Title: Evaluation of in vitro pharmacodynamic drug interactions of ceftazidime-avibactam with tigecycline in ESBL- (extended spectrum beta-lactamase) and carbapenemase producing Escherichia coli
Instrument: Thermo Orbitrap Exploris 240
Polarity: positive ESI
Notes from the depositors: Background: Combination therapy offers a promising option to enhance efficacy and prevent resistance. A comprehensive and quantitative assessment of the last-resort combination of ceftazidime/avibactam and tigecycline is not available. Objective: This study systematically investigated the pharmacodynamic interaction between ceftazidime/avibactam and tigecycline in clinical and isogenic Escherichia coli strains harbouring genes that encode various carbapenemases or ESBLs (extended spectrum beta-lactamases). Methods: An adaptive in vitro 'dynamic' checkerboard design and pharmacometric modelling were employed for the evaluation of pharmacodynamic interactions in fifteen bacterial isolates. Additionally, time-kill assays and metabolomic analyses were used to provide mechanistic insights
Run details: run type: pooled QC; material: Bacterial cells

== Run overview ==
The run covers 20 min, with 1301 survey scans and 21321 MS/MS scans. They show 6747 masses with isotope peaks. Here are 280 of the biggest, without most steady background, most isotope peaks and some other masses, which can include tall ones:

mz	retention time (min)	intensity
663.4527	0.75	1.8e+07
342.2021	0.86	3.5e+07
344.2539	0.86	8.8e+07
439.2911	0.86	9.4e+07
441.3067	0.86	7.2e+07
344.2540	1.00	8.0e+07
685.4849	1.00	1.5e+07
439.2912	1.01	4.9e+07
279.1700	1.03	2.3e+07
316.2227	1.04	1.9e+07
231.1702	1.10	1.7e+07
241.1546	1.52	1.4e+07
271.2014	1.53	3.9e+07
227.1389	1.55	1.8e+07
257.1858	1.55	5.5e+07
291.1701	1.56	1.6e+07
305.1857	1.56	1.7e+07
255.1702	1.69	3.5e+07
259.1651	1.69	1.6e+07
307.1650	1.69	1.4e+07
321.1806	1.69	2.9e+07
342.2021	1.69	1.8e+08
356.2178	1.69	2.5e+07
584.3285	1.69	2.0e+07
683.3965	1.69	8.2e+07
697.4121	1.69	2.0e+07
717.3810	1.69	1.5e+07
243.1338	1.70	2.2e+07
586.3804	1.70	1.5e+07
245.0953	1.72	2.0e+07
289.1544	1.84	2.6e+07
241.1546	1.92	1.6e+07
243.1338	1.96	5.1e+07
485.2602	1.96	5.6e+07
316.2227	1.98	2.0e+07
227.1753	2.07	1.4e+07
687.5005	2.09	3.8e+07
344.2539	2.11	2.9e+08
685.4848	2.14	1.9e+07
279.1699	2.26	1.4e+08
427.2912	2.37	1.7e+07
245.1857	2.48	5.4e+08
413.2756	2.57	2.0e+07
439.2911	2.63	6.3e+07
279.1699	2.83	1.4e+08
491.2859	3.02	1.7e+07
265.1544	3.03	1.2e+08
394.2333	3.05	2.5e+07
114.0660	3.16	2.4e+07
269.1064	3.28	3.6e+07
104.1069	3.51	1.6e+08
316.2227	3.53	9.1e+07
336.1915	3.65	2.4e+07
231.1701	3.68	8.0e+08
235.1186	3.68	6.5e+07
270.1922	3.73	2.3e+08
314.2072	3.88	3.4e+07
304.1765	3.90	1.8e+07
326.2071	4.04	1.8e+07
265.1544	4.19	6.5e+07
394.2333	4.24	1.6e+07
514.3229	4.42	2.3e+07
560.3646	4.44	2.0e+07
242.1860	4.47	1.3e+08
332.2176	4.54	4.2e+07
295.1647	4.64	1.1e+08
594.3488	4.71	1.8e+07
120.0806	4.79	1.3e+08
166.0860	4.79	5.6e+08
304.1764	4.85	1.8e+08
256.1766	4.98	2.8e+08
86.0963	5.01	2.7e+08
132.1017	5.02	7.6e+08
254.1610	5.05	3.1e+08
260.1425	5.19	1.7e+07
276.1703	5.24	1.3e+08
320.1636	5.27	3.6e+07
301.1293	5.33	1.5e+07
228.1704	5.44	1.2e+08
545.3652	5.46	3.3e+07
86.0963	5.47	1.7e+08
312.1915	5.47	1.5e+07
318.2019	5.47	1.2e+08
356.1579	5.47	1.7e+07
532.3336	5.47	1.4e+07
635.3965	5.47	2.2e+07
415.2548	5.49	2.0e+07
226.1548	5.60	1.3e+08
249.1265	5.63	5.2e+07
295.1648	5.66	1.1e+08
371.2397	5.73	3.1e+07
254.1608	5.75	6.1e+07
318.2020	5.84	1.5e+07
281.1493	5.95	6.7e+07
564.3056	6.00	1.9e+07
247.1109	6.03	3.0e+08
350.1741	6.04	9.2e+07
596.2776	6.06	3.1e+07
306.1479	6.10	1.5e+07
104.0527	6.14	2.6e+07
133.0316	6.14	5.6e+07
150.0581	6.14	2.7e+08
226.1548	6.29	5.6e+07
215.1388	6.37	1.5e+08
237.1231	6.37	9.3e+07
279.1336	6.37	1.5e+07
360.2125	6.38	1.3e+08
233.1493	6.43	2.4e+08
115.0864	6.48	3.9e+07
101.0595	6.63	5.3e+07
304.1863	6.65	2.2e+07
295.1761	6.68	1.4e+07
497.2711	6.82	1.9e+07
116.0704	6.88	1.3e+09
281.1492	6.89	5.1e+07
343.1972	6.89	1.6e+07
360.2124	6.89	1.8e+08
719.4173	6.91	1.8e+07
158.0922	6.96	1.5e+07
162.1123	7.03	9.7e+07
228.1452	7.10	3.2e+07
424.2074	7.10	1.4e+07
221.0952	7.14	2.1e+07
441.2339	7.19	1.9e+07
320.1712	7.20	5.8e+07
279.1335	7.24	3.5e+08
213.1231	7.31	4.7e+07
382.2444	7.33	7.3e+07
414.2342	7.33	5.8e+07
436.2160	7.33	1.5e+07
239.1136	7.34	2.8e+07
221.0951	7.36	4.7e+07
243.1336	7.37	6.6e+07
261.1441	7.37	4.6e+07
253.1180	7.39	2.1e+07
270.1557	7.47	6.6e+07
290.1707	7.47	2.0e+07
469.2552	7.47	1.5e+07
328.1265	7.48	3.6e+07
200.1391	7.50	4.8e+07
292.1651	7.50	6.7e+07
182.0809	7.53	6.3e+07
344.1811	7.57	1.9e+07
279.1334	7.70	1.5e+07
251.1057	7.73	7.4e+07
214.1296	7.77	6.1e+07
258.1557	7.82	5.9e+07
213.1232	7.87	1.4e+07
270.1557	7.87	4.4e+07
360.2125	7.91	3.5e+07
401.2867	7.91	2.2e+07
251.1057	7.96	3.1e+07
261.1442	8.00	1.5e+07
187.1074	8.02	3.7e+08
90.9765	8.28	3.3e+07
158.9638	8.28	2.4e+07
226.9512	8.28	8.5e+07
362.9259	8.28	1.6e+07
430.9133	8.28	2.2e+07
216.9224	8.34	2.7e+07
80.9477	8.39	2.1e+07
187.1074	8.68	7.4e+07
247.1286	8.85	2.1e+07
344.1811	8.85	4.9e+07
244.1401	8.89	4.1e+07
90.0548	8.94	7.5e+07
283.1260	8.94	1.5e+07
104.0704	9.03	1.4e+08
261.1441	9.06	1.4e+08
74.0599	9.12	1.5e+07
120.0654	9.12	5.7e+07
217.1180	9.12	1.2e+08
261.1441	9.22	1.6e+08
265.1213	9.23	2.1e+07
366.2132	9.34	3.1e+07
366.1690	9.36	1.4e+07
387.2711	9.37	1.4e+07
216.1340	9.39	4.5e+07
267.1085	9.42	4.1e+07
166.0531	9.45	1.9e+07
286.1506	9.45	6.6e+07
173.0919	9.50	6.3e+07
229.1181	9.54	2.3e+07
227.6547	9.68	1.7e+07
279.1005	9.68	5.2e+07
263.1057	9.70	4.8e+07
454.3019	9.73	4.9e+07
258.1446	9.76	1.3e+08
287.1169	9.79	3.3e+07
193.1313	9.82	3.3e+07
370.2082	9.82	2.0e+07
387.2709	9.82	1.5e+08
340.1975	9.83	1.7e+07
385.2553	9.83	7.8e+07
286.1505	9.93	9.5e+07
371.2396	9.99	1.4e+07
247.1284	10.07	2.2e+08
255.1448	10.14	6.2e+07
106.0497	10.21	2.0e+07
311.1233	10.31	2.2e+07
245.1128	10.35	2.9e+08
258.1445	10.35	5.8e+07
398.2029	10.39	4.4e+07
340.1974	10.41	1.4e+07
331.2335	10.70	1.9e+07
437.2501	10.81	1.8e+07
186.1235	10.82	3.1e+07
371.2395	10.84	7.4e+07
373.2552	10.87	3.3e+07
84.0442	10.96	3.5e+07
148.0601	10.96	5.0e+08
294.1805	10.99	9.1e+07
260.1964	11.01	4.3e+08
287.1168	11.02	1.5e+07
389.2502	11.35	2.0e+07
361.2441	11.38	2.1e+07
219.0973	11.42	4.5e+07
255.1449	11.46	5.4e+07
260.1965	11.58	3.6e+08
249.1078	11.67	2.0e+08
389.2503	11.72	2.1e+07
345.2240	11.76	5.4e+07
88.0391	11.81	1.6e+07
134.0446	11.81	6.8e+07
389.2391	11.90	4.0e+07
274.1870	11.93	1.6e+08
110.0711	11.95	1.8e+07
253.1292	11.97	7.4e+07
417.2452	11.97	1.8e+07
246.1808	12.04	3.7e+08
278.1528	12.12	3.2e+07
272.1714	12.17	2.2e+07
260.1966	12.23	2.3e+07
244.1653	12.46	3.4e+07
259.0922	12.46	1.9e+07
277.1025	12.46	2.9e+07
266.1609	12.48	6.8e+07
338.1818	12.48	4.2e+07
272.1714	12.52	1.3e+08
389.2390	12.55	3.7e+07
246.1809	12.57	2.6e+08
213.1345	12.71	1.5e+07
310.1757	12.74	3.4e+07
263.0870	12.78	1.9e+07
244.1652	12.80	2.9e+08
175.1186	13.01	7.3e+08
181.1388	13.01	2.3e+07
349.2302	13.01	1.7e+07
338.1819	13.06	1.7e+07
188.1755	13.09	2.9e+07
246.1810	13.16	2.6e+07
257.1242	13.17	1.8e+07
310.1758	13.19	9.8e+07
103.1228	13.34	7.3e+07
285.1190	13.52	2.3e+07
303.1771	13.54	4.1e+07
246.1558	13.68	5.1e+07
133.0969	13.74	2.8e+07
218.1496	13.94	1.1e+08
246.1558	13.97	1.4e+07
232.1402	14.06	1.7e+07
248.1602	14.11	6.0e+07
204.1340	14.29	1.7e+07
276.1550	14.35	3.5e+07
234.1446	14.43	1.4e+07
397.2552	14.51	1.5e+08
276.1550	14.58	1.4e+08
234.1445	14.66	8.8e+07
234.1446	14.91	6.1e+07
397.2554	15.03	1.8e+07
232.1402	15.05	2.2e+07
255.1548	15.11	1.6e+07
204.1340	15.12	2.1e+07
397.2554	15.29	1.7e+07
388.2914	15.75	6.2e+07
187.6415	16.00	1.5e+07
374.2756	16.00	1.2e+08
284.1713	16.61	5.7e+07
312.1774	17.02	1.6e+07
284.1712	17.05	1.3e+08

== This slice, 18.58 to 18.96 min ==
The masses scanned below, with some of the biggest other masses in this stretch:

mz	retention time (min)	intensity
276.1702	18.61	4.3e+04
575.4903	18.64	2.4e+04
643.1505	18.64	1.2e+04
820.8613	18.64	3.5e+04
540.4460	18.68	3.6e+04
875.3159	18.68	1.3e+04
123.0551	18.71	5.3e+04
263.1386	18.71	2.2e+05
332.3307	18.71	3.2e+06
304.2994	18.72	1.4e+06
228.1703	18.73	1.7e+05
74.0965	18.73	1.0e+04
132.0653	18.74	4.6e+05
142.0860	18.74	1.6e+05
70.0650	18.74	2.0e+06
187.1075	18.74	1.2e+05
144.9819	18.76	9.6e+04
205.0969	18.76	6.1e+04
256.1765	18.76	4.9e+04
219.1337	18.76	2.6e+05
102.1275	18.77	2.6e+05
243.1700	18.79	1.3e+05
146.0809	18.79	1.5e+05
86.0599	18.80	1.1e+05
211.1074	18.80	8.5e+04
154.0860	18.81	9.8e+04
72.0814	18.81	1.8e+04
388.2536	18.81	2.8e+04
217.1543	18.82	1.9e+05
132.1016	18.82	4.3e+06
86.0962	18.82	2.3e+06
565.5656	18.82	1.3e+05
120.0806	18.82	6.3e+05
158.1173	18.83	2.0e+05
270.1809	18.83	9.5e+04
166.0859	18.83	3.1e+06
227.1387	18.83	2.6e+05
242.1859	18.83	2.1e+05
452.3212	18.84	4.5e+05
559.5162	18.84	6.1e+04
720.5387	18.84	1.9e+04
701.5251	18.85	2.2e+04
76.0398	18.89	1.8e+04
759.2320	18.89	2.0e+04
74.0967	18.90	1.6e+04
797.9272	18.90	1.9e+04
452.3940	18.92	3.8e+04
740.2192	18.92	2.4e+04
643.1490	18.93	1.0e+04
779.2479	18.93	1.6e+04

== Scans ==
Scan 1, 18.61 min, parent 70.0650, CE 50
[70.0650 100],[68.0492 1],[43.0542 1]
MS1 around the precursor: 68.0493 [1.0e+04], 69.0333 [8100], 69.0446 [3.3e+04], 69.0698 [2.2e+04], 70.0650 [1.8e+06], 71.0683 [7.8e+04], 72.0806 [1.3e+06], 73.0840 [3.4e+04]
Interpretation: Composition C4H8N+; not identified further. May be an in-source fragment. (p = 0.99).
Peaks:
- m/z 43.0542 C3H7+ (loss of HCN)
- m/z 70.0650 C4H8N+ (precursor)

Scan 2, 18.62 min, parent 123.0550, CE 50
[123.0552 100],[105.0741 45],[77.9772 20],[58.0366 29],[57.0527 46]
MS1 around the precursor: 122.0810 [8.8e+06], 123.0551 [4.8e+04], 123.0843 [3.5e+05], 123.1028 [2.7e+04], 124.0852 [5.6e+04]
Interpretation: Best ion formula, uncertain: C6H7N2O+. This scan alone may not settle the call. Much of the strong signal is not assigned to this ion. The spectrum may be mixed.

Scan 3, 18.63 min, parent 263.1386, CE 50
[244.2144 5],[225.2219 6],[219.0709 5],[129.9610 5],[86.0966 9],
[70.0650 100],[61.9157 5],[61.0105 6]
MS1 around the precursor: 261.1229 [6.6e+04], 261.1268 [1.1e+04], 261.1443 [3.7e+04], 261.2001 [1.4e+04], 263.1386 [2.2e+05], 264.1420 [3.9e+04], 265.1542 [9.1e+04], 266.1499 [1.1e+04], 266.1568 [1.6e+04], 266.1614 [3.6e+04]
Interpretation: Ion C14H19N2O3+, likely [M+H]+ of C14H18N2O3; structure open. This scan alone may not settle the call. (p = 0.81).
Peaks:
- m/z 70.0650 C4H8N+
- m/z 86.0966 C5H12N+
Candidates for C14H18N2O3 [M+H]+, with the chance of each:
- Prolylyphenylalanine, O=C(O)C(Cc1ccccc1)NC(=O)C1CCCN1 (0.10)
- something else (0.90)

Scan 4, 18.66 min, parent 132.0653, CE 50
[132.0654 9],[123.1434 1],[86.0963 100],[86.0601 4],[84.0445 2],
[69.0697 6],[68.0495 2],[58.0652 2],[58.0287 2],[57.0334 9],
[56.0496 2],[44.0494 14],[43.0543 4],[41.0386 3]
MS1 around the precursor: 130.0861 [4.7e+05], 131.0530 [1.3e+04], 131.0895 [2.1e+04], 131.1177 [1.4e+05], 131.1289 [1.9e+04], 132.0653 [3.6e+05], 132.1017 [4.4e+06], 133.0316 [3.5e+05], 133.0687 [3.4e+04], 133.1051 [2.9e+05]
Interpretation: Composition C5H10NO3+; not identified further. Much of the strong signal is not assigned to this ion. The spectrum may be mixed.

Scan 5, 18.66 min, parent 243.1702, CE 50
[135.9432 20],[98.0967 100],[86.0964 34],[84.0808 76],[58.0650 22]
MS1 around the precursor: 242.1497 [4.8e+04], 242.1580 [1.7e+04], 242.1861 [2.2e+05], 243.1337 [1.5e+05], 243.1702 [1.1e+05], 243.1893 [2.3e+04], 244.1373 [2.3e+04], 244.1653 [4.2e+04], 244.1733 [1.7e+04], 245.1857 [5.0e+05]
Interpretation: Ion C12H23N2O3+, likely [M+H]+ of C12H22N2O3; structure open. (p = 0.79) Class: Carboxylic acids and derivatives. The spectrum may be mixed.
Peaks:
- m/z 58.0650 C3H8N+
- m/z 84.0808 C5H10N+
- m/z 86.0964 C5H12N+
- m/z 98.0967 C6H12N+

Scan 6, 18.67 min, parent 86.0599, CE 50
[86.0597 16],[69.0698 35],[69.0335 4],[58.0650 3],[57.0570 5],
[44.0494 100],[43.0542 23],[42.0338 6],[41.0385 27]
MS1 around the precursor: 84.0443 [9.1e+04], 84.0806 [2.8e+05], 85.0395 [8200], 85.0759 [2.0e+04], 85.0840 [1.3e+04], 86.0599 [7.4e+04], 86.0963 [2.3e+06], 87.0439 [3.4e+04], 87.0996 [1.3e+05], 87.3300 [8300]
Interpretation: Ion C4H8NO+, likely [M+H]+ of C4H7NO; structure open. (p = 0.90) The spectrum may be mixed.
Peaks:
- m/z 41.0385 C3H5+ (loss of CH3NO)
- m/z 42.0338 C2H4N+ (loss of C2H4O)
- m/z 43.0542 C3H7+ (loss of HNCO)
- m/z 44.0494 C2H6N+ (loss of C2H2O)
- m/z 69.0335 C4H5O+ (loss of NH3)
- m/z 86.0597 C4H8NO+ (precursor)
Candidates for C4H7NO [M+H]+, with the chance of each:
- pyrrolidin-3-one, O=C1CCNC1 (0.10)
- 2-methylazetidin-3-one, CC1NCC1=O (0.03)
- something else (0.87)

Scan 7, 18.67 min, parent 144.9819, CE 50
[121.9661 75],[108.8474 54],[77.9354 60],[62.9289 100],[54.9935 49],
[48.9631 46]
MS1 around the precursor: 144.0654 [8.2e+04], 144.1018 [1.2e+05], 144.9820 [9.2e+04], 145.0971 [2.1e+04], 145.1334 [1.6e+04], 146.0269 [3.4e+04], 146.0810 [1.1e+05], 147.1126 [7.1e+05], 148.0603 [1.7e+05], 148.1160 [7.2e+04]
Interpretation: Likely inorganic or metal-containing ion. (p = 0.65)

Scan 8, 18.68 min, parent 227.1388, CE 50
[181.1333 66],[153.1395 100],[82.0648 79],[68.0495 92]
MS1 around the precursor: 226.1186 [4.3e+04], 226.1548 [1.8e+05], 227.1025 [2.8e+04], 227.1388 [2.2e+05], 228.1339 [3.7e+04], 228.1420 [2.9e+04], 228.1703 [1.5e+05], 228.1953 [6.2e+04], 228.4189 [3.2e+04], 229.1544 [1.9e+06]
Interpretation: Ion C11H19N2O3+, likely [M+H]+ of C11H18N2O3; structure open. (p = 0.89). Class: Carboxylic acids and derivatives.
Peaks:
- m/z 68.0495 C4H6N+
- m/z 82.0648 C5H8N+
- m/z 181.1333 C10H17N2O+ (loss of CH2O2)

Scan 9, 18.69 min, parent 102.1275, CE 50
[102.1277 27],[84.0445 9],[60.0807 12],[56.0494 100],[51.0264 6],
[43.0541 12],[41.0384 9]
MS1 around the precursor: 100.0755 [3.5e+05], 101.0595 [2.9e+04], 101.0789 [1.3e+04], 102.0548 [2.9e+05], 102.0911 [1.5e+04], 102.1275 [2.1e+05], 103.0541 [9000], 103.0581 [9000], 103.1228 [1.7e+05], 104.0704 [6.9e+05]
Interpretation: Ion C6H16N+, likely [M+H]+ of C6H15N; structure open. The spectrum may be mixed.

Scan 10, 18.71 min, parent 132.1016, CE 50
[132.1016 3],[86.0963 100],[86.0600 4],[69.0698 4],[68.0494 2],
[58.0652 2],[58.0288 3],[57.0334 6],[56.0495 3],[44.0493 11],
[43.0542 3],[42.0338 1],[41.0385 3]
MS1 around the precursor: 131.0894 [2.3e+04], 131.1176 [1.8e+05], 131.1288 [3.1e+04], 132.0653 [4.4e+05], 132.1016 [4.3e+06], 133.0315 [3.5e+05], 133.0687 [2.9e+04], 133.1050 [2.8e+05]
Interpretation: [M+H]+ of C6H13NO2. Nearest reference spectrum Leucine, C(C(C)C)C(N)C(=O)O; the fit is partial, so an isomer is as likely. Ambiguous: Norleucine (CCCCC(N)C(=O)O) fits too.
Peaks:
- m/z 41.0385 C3H5+ (loss of C3H9NO2)
- m/z 43.0542 C3H7+ (loss of C3H7NO2)
- m/z 44.0493 C2H6N+ (loss of C4H8O2)
- m/z 69.0698 C5H9+ (loss of CH5NO2)
- m/z 86.0963 C5H12N+ (loss of CH2O2)
- m/z 132.1016 C6H14NO2+ (precursor)

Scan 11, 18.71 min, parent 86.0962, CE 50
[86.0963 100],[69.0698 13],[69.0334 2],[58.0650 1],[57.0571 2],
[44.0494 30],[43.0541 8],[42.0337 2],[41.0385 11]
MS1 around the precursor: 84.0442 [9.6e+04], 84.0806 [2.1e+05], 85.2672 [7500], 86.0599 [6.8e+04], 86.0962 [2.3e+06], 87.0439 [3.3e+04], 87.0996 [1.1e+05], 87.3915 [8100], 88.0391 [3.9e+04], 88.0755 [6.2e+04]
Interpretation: Composition C5H12N+; not identified further. May be an in-source fragment. (p = 1.00).
Peaks:
- m/z 41.0385 C3H5+ (loss of C2H7N)
- m/z 42.0337 C2H4N+ (loss of C3H8)
- m/z 43.0541 C3H7+ (loss of C2H5N)
- m/z 44.0494 C2H6N+ (loss of C3H6)
- m/z 58.0650 C3H8N+ (loss of C2H4)
- m/z 69.0698 C5H9+ (loss of NH3)
- m/z 86.0963 C5H12N+ (precursor)

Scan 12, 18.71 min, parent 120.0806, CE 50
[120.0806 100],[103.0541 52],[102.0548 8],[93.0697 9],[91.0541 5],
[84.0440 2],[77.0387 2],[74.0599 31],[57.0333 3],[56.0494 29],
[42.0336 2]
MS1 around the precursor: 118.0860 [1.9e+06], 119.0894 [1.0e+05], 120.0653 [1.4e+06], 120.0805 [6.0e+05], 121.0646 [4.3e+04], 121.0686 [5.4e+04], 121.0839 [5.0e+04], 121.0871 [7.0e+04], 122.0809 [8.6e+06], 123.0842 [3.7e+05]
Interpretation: Composition C8H10N+; not identified further. May be an in-source fragment. (p = 1.00).
Peaks:
- m/z 56.0494 C3H6N+ (loss of C5H4)
- m/z 91.0541 C7H7+ (loss of CH3N)
- m/z 93.0697 C7H9+ (loss of HCN)
- m/z 103.0541 C8H7+ (loss of NH3)
- m/z 120.0806 C8H10N+ (precursor)

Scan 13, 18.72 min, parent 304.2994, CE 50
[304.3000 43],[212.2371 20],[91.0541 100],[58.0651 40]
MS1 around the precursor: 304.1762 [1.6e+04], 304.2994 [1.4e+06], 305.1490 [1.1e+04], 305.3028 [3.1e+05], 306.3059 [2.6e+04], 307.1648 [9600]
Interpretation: [M]+ of C21H38N: Benzododecinium, CCCCCCCCCCCC[N+](C)(C)Cc1ccccc1, or an isomer much like it. (p = 0.97).
Peaks:
- m/z 58.0651 C3H8N+
- m/z 91.0541 C7H7+
- m/z 212.2371 C14H30N+ (loss of C7H8)
- m/z 304.3000 C21H38N+ (precursor)

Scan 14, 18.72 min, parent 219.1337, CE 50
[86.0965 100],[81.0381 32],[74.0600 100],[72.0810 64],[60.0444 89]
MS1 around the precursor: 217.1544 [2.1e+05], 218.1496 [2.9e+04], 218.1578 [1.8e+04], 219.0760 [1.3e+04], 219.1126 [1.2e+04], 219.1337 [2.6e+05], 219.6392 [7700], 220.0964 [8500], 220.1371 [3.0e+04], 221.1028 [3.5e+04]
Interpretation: Ion C9H19N2O4+, likely [M+H]+ of C9H18N2O4; structure open. (p = 0.99).
Peaks:
- m/z 60.0444 C2H6NO+
- m/z 72.0810 C4H10N+
- m/z 74.0600 C3H8NO+
- m/z 86.0965 C5H12N+

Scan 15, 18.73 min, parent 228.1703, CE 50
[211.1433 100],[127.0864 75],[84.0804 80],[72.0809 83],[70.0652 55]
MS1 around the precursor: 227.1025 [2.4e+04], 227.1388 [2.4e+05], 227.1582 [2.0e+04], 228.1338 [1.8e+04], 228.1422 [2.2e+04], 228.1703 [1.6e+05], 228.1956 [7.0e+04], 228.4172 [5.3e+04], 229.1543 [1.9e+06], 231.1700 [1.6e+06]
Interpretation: Composition C11H22N3O2+; not identified further. (p = 0.97).
Peaks:
- m/z 70.0652 C4H8N+
- m/z 72.0809 C4H10N+
- m/z 84.0804 C5H10N+
- m/z 127.0864 C6H11N2O+
- m/z 211.1433 C11H19N2O2+ (loss of NH3)

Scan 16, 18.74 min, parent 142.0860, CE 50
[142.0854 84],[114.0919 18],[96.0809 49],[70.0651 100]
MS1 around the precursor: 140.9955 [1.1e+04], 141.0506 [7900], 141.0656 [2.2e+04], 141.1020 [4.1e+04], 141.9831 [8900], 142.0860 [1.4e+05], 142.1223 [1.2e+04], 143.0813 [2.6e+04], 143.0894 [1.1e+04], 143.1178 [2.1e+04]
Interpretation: Composition C7H12NO2+; not identified further. (p = 1.00).
Peaks:
- m/z 70.0651 C4H8N+ (loss of C3H4O2)
- m/z 96.0809 C6H10N+ (loss of CH2O2)
- m/z 114.0919 C6H12NO+ (loss of CO)
- m/z 142.0854 C7H12NO2+ (precursor)
Candidates for C7H11NO2 [M+H]+, with the chance of each:
- CC1OC(=O)C2CCCN12 (0.18)
- something else (0.82)

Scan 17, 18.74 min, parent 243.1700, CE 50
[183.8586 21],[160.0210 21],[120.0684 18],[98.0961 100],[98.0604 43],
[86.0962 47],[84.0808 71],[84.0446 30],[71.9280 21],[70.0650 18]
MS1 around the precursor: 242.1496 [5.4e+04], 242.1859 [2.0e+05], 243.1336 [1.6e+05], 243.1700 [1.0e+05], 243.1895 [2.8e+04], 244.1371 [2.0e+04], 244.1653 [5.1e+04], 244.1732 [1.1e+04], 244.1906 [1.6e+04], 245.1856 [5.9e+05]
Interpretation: Composition C12H23N2O3+; not identified further. (p = 0.96).
Peaks:
- m/z 70.0650 C4H8N+
- m/z 84.0446 C4H6NO+
- m/z 84.0808 C5H10N+
- m/z 86.0962 C5H12N+
- m/z 98.0604 C5H8NO+
- m/z 98.0961 C6H12N+
- m/z 120.0684 C7H8N2+•

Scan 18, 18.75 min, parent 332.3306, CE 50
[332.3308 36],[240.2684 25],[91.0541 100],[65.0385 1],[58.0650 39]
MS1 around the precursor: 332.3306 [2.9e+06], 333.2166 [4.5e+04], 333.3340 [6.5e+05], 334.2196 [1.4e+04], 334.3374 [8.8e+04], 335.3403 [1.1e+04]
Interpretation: [M]+ of C23H42N: Benzyl-dimethyl-tetradecylammonium, CCCCCCCCCCCCCC[N+](C)(C)Cc1ccccc1, or an isomer much like it. (p = 0.97).
Peaks:
- m/z 58.0650 C3H8N+
- m/z 91.0541 C7H7+
- m/z 240.2684 C16H34N+ (loss of C7H8)
- m/z 332.3308 C23H42N+ (precursor)

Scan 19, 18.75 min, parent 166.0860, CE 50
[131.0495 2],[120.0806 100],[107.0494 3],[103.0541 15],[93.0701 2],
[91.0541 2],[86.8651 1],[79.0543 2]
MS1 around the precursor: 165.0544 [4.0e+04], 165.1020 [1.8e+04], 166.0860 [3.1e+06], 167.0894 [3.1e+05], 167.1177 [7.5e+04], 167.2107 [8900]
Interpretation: Putatively Phenylalanine (C9H11NO2, [M+H]+): NC(Cc1ccccc1)C(=O)O Isomers are not excluded. Class: Organic acids and derivatives / Carboxylic acids and derivatives.
Peaks:
- m/z 79.0543 C6H7+ (loss of C3H5NO2)
- m/z 91.0541 C7H7+ (loss of C2H5NO2)
- m/z 93.0701 C7H9+ (loss of C2H3NO2)
- m/z 103.0541 C8H7+ (loss of CH5NO2)
- m/z 107.0494 C7H7O+ (loss of C2H5NO)
- m/z 120.0806 C8H10N+ (loss of CH2O2)
- m/z 131.0495 C9H7O+ (loss of H2O + NH3)

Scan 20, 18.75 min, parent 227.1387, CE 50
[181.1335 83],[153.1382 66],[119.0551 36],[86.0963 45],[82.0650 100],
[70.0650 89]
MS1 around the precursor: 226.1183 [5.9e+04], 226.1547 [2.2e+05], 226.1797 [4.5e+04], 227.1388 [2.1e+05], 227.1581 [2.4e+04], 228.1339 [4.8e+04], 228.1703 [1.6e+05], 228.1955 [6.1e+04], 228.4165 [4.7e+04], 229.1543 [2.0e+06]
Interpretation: Ion C11H19N2O3+, likely [M+H]+ of C11H18N2O3; structure open. (p = 0.94).
Peaks:
- m/z 70.0650 C4H8N+
- m/z 82.0650 C5H8N+
- m/z 86.0963 C5H12N+
- m/z 153.1382 C9H17N2+ (loss of C2H2O3)
- m/z 181.1335 C10H17N2O+ (loss of CH2O2)

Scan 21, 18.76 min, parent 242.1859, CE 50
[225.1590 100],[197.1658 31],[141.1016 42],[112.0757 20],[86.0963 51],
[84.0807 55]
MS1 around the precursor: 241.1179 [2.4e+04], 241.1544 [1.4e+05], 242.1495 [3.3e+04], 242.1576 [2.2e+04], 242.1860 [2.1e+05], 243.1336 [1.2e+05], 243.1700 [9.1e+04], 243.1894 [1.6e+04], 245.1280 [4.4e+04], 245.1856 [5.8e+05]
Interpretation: Ion C12H24N3O2+, likely [M+H]+ of C12H23N3O2; structure open. (p = 0.72).
Peaks:
- m/z 84.0807 C5H10N+
- m/z 86.0963 C5H12N+
- m/z 112.0757 C6H10NO+
- m/z 141.1016 C7H13N2O+
- m/z 225.1590 C12H21N2O2+ (loss of NH3)
Candidates for C12H23N3O2 [M+H]+, with the chance of each:
- 3-(4-aminobutyl)-6-(2-methylpropyl)piperazine-2,5-dione, CC(C)CC1NC(=O)C(CCCCN)NC1=O (0.29)
- 3-(4-aminobutyl)-6-[(2S)-butan-2-yl]piperazine-2,5-dione, CCC(C)C1NC(=O)C(CCCCN)NC1=O (in silico) (0.10)
- something else (0.61)

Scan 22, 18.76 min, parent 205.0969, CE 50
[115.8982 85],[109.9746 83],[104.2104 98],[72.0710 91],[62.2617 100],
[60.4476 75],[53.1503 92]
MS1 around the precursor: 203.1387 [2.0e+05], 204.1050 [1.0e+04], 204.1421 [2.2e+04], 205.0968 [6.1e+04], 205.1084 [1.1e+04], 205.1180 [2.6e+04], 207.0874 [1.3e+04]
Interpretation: Best ion formula, uncertain: C11H13N2O2+. Much of the strong signal is not assigned to this ion.

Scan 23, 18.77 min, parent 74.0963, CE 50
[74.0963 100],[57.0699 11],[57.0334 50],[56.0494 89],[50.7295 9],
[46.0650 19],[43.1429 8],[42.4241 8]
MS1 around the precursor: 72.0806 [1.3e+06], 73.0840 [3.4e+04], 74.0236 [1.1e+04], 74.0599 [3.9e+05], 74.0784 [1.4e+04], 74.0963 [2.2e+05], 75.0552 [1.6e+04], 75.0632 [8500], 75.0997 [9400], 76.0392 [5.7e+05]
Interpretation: Ion C4H12N+, likely [M+H]+ of C4H11N; structure open. The spectrum may be mixed.

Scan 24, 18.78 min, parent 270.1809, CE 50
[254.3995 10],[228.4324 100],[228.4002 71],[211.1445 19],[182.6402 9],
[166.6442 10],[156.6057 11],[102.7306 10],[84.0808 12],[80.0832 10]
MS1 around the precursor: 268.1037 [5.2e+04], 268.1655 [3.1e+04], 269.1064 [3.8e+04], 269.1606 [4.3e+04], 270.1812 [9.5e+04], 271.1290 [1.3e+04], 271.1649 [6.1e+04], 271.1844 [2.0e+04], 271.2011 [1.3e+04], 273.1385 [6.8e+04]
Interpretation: Best ion formula, uncertain: C13H24N3O3+. Much of the strong signal is not assigned to this ion.

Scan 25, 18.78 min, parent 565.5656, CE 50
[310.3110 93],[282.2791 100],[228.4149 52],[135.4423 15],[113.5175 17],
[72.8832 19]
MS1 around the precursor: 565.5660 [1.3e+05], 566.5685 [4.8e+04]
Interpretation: Best ion formula, uncertain: C36H73N2O2+. (p = 0.89).
Peaks:
- m/z 282.2791 C18H36NO+
- m/z 310.3110 C20H40NO+
Candidates for C36H72N2O2 [M+H]+, with the chance of each:
- N-[2-(hexadecanoylamino)ethyl]octadecanamide, CCCCCCCCCCCCCCCCCC(=O)NCCNC(=O)CCCCCCCCCCCCCCC (0.37)
- something else (0.63)

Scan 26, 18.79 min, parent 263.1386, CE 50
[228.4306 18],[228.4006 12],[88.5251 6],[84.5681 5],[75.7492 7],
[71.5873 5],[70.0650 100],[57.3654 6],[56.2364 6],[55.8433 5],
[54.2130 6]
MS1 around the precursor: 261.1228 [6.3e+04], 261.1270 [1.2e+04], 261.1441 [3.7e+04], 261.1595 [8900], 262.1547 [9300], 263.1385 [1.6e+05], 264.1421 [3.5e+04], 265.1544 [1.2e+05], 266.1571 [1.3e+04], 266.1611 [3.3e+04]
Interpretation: Ion C14H19N2O3+, likely [M+H]+ of C14H18N2O3; structure open. This scan alone may not settle the call. (p = 0.83).
Peaks:
- m/z 70.0650 C4H8N+
Candidates for C14H18N2O3 [M+H]+, with the chance of each:
- Prolylyphenylalanine, O=C(O)C(Cc1ccccc1)NC(=O)C1CCCN1 (0.24)
- something else (0.76)

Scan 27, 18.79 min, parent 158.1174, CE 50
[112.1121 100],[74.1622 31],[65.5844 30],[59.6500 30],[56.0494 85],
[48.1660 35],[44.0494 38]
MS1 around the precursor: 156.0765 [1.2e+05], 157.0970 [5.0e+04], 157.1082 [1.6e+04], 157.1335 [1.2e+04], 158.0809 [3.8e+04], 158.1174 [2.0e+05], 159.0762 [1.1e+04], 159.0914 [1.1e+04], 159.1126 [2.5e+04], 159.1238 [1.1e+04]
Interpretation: Ion C8H16NO2+, likely [M+H]+ of C8H15NO2; structure open. (p = 0.89). Class: Carboxylic acids and derivatives.
Peaks:
- m/z 44.0494 C2H6N+
- m/z 56.0494 C3H6N+
- m/z 112.1121 C7H14N+ (loss of CH2O2)

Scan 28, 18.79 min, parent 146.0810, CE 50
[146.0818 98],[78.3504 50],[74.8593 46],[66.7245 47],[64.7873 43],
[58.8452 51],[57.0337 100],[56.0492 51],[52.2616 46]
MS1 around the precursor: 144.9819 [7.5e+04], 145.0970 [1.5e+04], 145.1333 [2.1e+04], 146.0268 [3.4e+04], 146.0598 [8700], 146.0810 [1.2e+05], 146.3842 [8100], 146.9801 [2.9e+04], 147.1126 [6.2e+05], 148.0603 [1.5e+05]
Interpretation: Composition C6H12NO3+; not identified further. Much of the strong signal is not assigned to this ion.

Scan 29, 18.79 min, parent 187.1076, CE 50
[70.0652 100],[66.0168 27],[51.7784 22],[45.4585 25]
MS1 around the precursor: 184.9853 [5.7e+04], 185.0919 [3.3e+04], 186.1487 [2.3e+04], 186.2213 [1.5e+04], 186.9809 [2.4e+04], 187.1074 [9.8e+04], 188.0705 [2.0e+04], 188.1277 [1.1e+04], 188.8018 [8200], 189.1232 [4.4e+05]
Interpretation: Ion C8H15N2O3+, likely [M+H]+ of C8H14N2O3; structure open. (p = 0.96).
Peaks:
- m/z 70.0652 C4H8N+
Candidates for C8H14N2O3 [M+H]+, with the chance of each:
- Alanyl-proline, CC(N)C(=O)N1CCCC1C(=O)O (0.16)
- H-pro-ala-oh, CC(NC(=O)C1CCCN1)C(=O)O (0.04)
- something else (0.80)

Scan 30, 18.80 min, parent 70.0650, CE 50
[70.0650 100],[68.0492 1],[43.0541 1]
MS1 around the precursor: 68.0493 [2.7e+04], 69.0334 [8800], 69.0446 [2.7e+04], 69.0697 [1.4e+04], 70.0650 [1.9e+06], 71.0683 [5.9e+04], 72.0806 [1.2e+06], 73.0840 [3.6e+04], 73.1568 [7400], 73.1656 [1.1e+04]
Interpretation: Composition C4H8N+; not identified further.

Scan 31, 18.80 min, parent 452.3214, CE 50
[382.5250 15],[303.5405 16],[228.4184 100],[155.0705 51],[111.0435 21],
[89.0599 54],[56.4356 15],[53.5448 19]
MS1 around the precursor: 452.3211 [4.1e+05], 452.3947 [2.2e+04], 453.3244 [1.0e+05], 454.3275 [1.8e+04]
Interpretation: Composition C22H46NO8+; not identified further. Much of the strong signal is not assigned to this ion.

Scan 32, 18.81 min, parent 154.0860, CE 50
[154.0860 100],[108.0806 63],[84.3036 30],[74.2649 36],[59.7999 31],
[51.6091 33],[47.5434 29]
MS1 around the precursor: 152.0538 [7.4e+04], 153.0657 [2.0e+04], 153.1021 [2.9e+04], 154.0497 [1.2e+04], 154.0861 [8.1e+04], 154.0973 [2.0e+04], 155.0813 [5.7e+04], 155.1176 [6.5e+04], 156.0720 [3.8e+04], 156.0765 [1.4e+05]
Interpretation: Composition C8H12NO2+; not identified further. This scan alone may not settle the call.

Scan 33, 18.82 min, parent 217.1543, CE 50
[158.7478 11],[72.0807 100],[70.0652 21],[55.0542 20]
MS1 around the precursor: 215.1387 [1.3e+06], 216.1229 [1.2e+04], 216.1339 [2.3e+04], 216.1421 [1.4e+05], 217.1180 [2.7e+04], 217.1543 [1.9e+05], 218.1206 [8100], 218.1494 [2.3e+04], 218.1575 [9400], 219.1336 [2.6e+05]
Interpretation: Ion C10H21N2O3+, likely [M+H]+ of C10H20N2O3; structure open. (p = 0.97). Class: Carboxylic acids and derivatives.
Peaks:
- m/z 55.0542 C4H7+
- m/z 70.0652 C4H8N+
- m/z 72.0807 C4H10N+
Candidates for C10H20N2O3 [M+H]+, with the chance of each:
- Valylvaline, CC(C)C(N)C(=O)NC(C(=O)O)C(C)C (0.15)
- something else (0.85)

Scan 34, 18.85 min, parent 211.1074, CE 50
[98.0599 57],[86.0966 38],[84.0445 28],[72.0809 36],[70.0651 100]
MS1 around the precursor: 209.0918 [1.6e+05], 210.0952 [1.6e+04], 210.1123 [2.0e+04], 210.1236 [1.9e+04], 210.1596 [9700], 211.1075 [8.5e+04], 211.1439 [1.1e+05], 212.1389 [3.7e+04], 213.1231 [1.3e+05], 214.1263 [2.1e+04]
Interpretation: Composition C10H15N2O3+; not identified further. (p = 1.00).
Peaks:
- m/z 70.0651 C4H8N+
- m/z 72.0809 C4H10N+
- m/z 84.0445 C4H6NO+
- m/z 86.0966 C5H12N+
- m/z 98.0599 C5H8NO+

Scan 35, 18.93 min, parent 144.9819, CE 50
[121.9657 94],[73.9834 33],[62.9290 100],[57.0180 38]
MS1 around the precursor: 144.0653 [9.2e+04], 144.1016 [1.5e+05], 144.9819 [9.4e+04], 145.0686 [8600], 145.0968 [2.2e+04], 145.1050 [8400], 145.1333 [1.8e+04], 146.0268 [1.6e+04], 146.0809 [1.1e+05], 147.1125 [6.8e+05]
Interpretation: Likely inorganic or metal-containing ion. (p = 0.65)

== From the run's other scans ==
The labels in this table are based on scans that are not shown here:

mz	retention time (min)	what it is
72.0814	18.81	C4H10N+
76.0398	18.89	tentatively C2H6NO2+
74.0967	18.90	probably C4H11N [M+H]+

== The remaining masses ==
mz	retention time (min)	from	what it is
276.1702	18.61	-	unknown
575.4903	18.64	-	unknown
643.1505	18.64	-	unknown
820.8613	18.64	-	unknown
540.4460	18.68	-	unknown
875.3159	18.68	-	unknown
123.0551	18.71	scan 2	tentatively C6H7N2O+ (the spectrum may be mixed)
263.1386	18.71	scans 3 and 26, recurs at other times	probably C14H18N2O3 [M+H]+ (perhaps background, or a peak's tail)
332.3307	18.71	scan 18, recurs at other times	Benzyl-dimethyl-tetradecylammonium or an isomer, C23H42N [M]+, usually a lab contaminant (perhaps background, or a peak's tail)
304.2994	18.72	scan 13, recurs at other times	Benzododecinium or an isomer, C21H38N [M]+, usually a lab contaminant (perhaps background, or a peak's tail)
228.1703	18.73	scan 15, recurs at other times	C11H22N3O2+ (perhaps background, or a peak's tail)
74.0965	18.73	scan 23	probably C4H11N [M+H]+ (the spectrum may be mixed)
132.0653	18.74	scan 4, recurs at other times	probably C5H10NO3+ (the spectrum may be mixed) (perhaps background, or a peak's tail)
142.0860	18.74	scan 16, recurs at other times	C7H12NO2+ (perhaps background, or a peak's tail)
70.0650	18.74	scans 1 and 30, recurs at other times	C4H8N+ (perhaps background, or a peak's tail)
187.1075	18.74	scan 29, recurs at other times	probably C8H14N2O3 [M+H]+ (perhaps background, or a peak's tail)
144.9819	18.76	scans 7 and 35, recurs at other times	probably an inorganic or metal-containing ion (perhaps background, or a peak's tail)
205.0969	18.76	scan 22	tentatively C11H13N2O2+ (the spectrum may be mixed)
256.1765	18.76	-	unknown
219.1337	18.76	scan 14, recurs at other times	probably C9H18N2O4 [M+H]+ (perhaps background, or a peak's tail)
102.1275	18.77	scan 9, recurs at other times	probably C6H15N [M+H]+ (the spectrum may be mixed) (perhaps background, or a peak's tail)
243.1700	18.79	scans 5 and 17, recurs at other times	probably C12H22N2O3 [M+H]+ (the spectrum may be mixed) (perhaps background, or a peak's tail)
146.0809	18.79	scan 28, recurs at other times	probably C6H12NO3+ (the spectrum may be mixed) (perhaps background, or a peak's tail)
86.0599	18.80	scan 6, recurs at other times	probably C4H7NO [M+H]+ (the spectrum may be mixed) (perhaps background, or a peak's tail)
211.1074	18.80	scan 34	C10H15N2O3+
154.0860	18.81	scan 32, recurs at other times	probably C8H12NO2+ (perhaps background, or a peak's tail)
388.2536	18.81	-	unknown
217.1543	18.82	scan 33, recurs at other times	probably C10H20N2O3 [M+H]+ (perhaps background, or a peak's tail)
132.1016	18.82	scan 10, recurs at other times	tentatively Leucine or an isomer, C6H13NO2 [M+H]+ (perhaps background, or a peak's tail)
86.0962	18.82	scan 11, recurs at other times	C5H12N+ (perhaps background, or a peak's tail)
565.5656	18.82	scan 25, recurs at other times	tentatively C36H73N2O2+ (perhaps background, or a peak's tail)
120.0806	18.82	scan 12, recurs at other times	C8H10N+ (perhaps background, or a peak's tail)
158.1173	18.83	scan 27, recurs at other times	probably C8H15NO2 [M+H]+ (perhaps background, or a peak's tail)
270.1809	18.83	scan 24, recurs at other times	tentatively C13H24N3O3+ (the spectrum may be mixed) (perhaps background, or a peak's tail)
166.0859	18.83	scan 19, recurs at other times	putatively Phenylalanine, C9H11NO2 [M+H]+ (perhaps background, or a peak's tail)
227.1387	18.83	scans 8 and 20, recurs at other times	probably C11H18N2O3 [M+H]+ (perhaps background, or a peak's tail)
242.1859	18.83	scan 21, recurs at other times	probably C12H23N3O2 [M+H]+ (perhaps background, or a peak's tail)
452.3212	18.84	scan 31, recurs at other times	probably C22H46NO8+ (the spectrum may be mixed) (perhaps background, or a peak's tail)
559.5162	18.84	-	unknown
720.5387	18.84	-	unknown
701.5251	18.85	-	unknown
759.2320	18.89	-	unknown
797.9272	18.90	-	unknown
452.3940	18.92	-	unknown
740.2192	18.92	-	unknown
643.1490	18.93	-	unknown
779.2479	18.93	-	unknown